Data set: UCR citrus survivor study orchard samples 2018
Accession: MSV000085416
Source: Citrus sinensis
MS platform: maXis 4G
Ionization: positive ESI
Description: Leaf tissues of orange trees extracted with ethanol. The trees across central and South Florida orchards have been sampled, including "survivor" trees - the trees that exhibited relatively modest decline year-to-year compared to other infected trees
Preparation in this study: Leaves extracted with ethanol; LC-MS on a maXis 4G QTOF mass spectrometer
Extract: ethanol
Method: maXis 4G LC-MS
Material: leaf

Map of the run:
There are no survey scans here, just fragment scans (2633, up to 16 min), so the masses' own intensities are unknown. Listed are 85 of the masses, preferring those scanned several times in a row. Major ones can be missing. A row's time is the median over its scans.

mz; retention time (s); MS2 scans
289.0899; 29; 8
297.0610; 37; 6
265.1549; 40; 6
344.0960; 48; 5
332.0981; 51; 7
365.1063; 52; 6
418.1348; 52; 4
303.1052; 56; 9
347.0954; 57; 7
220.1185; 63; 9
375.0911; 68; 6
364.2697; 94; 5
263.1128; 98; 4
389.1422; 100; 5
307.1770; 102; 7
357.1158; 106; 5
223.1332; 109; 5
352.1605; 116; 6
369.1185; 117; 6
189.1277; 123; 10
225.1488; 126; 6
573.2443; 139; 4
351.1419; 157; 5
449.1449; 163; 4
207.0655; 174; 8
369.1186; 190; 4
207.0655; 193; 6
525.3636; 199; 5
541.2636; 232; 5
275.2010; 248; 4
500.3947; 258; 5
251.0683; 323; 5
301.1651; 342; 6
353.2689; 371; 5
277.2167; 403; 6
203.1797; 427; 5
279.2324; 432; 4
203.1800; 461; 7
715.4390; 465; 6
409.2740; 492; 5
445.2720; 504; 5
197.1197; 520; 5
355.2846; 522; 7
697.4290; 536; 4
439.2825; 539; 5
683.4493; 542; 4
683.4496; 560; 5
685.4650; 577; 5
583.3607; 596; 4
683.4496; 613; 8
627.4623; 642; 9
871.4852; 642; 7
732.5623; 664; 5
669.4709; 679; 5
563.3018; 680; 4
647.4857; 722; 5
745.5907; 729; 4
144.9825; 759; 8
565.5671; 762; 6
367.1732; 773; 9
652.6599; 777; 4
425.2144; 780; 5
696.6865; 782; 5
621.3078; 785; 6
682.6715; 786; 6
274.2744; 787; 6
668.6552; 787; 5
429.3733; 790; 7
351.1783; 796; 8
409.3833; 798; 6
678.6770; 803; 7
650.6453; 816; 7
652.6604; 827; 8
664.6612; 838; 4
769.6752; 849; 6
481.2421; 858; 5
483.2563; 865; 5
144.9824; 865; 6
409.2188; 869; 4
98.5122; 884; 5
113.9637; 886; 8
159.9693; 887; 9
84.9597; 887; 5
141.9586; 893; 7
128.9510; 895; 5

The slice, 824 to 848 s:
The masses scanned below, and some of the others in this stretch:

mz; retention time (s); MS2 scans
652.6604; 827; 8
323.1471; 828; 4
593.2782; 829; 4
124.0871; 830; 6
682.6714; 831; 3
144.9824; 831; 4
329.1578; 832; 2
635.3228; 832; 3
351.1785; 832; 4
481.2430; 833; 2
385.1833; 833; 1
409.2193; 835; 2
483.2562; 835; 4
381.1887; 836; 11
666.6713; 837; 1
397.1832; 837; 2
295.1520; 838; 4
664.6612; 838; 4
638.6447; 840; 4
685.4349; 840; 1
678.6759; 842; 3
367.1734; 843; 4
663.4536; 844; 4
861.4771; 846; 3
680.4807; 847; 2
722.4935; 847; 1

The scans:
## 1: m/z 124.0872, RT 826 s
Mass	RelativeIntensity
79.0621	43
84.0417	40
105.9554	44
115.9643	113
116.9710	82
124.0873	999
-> Ion formula probably C6H10N3+. A better scan would help confirm this.

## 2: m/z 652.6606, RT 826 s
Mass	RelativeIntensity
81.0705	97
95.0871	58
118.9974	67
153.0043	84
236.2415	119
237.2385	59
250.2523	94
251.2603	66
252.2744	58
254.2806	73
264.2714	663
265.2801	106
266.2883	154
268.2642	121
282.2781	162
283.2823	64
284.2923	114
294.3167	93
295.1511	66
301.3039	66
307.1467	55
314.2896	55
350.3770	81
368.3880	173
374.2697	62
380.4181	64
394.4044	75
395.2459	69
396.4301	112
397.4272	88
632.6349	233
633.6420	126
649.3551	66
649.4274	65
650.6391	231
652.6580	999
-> Ion formula probably C42H86NO3+.

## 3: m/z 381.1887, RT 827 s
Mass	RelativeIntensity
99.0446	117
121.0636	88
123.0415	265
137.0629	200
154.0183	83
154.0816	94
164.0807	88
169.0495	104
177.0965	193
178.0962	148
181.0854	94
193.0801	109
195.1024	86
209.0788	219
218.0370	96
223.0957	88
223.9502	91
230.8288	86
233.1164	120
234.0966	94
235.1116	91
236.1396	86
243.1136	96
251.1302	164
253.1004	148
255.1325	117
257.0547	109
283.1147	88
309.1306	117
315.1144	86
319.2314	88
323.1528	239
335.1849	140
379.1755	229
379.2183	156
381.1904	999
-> Ion formula probably C18H30NaO7+. The call may need more than this one scan.

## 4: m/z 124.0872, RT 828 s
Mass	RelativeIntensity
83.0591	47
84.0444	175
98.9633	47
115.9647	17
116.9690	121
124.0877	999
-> Composition C6H10N3+; not identified further. A better scan would help confirm this.

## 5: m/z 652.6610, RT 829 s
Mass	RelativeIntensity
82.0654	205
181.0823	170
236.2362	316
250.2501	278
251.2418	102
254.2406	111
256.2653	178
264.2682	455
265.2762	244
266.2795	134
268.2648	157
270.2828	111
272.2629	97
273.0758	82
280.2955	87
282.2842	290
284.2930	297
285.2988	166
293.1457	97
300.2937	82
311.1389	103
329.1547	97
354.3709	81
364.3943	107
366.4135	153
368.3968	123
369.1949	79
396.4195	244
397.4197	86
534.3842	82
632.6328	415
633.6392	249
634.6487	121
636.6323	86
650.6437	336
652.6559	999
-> Candidate ion formulas, none certain: C42H86NO3+ 0.85. If right, neutral C42H85NO3, [M+H]+. If C42H86NO3+: assigned ions: 634.6487 C42H84NO2+, 396.4195 C26H54NO+, 364.3943 C25H50N+, 268.2648 C17H34NO+, 264.2682 C18H34N+, 82.0654 C5H8N+. Mass differences fit H2O to 634.6487.

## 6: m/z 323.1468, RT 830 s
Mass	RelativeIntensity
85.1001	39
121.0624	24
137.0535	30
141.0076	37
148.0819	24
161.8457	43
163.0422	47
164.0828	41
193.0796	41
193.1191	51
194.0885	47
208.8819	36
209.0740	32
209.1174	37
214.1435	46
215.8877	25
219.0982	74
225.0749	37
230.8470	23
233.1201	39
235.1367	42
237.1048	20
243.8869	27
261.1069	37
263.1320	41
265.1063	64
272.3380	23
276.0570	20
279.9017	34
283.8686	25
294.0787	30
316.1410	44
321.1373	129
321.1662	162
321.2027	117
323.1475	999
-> Ion formula probably C15H24NaO6+. The call may need more than this one scan.

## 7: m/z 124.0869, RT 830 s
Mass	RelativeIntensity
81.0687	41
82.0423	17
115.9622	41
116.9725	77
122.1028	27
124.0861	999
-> Ion formula probably C6H10N3+.

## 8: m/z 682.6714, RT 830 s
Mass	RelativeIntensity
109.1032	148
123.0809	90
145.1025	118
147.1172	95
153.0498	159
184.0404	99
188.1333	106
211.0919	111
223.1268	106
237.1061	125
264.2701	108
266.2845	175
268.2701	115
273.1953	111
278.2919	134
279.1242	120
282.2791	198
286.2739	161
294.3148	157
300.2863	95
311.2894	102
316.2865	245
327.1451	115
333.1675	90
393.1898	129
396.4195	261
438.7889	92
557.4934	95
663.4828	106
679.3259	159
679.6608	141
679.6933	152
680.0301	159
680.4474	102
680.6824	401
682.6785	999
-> Fragments with one fitting formula: 147.1172 C11H15+, 123.0809 C8H11O+.

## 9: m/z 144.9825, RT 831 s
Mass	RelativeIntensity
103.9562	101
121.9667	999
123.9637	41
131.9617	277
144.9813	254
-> Likely inorganic or metal-containing ion.

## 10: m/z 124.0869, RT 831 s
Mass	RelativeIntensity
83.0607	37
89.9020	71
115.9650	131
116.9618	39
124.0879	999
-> Ion formula probably C6H10N3+. A better scan would help confirm this.

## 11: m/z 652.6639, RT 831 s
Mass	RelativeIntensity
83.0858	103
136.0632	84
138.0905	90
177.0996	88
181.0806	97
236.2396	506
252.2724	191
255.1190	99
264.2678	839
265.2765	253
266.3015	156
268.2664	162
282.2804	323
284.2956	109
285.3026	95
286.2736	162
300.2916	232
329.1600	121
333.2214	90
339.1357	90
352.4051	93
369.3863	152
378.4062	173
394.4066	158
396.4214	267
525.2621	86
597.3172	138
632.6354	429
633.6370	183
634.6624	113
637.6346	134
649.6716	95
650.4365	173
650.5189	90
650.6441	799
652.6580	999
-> Ion formula probably C42H86NO3+. A better scan would help confirm this.

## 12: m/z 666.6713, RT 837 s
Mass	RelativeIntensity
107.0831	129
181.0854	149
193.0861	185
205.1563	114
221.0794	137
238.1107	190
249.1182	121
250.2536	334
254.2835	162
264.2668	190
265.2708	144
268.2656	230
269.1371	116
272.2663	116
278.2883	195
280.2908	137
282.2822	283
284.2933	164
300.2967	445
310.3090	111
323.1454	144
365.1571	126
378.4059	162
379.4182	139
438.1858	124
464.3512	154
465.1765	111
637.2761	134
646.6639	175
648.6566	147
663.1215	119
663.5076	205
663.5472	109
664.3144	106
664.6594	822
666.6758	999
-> Mass differences fit HF to 646.6639.

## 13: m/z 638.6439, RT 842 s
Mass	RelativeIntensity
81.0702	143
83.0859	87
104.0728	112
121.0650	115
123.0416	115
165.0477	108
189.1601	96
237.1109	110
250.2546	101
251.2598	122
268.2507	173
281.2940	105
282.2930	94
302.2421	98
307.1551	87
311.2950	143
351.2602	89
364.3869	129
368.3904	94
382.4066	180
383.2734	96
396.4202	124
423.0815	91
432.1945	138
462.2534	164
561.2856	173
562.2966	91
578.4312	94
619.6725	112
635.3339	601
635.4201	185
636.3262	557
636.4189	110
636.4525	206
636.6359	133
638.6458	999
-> Fragments with one fitting formula: 121.0650 C8H9O+, 83.0859 C6H11+, 81.0702 C6H9+.

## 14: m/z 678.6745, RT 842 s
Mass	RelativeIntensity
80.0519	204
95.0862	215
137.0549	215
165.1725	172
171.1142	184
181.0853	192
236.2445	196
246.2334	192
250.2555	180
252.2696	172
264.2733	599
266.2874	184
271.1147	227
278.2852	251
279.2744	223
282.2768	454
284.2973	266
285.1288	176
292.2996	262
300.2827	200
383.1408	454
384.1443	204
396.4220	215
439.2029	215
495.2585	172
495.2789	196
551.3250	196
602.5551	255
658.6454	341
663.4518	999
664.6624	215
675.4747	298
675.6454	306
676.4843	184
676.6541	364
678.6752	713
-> Ion formula probably C44H88NO3+. A better scan would help confirm this. Much of the strong signal is not assigned to this ion.

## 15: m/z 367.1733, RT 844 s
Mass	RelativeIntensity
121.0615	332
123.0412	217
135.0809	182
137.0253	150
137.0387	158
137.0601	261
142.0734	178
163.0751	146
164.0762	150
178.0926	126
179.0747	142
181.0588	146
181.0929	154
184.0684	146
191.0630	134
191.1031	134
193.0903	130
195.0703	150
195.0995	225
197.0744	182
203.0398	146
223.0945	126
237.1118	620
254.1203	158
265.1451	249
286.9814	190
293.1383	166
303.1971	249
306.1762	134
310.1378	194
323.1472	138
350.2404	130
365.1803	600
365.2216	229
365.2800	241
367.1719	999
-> Ion formula probably C17H28NaO7+. The call may need more than this one scan.

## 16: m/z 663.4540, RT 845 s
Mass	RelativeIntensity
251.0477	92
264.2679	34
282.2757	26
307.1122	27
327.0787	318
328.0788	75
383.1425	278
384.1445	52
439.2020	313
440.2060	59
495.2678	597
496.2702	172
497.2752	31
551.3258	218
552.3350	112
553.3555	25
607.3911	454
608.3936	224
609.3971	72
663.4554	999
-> Level 2: Tris(2,4-di-tert-butylphenyl)phosphate | C42H63O4P | [M+H]+ | CC(C)(C)c1ccc(OP(=O)(Oc2ccc(C(C)(C)C)cc2C(C)(C)C)Oc2ccc(C(C)(C)C)cc2C(C)(C)C)c(C(C)(C)C)c1 Isomers are not excluded. Compound class: Organic acids and derivatives > Organic phosphoric acids and derivatives.
Peaks:
327.0787 C18H16O4P+
383.1425 C22H24O4P+
439.2020 C26H32O4P+
495.2678 C30H40O4P+ loss of C12H24
552.3350 C34H49O4P+•
607.3911 C38H56O4P+ loss of C4H8
663.4554 C42H64O4P+ (precursor)

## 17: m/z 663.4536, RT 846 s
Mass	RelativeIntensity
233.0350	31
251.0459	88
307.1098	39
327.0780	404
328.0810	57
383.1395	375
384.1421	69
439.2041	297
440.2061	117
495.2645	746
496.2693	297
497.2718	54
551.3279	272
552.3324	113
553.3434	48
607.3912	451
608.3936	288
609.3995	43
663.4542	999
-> [M+H]+, C42H63O4P, CC(C)(C)c1ccc(OP(=O)(Oc2ccc(C(C)(C)C)cc2C(C)(C)C)Oc2ccc(C(C)(C)C)cc2C(C)(C)C)c(C(C)(C)C)c1, Tris(2,4-di-tert-butylphenyl)phosphate [level 2]. (Organic acids and derivatives / Organic phosphoric acids and derivatives).
Peaks:
327.0780 C18H16O4P+
383.1395 C22H24O4P+
439.2041 C26H32O4P+
495.2645 C30H40O4P+ loss of C12H24
551.3279 C34H48O4P+ loss of C8H16
607.3912 C38H56O4P+ loss of C4H8
663.4542 C42H64O4P+ (precursor)

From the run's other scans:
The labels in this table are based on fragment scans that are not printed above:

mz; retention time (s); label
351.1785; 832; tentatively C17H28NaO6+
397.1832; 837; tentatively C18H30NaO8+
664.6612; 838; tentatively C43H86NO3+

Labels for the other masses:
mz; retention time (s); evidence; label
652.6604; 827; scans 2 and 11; tentatively C42H86NO3+
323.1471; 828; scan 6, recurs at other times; tentatively C15H24NaO6+ (perhaps background, or a peak's tail)
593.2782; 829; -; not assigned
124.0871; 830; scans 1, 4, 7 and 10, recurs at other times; tentatively C6H10N3+ (perhaps background, or a peak's tail)
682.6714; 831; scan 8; not assigned
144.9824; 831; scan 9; probably an inorganic or metal-containing ion
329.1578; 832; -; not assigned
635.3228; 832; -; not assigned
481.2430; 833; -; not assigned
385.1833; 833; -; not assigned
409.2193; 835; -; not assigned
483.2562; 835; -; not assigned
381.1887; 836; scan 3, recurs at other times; tentatively C18H30NaO7+ (perhaps background, or a peak's tail)
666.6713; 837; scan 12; not assigned
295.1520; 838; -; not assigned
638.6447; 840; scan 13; not assigned
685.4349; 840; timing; probably [M+Na]+ of the molecule that gives 663.4536 (putatively Tris(2,4-di-tert-butylphenyl)phosphate), usually a lab contaminant
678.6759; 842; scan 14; tentatively C44H88NO3+ (the spectrum may be mixed)
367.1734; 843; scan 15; tentatively C17H28NaO7+
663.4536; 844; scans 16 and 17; putatively Tris(2,4-di-tert-butylphenyl)phosphate, C42H63O4P [M+H]+, usually a lab contaminant
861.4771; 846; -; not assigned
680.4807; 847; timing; probably [M+NH4]+ of the molecule that gives 663.4536 (putatively Tris(2,4-di-tert-butylphenyl)phosphate), usually a lab contaminant
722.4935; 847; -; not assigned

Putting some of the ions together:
- At 844 s, 3 masses probably come from one molecule, putatively Tris(2,4-di-tert-butylphenyl)phosphate (C42H63O4P), usually a lab contaminant: 663.4536 [M+H]+, 685.4349 [M+Na]+ and 680.4807 [M+NH4]+.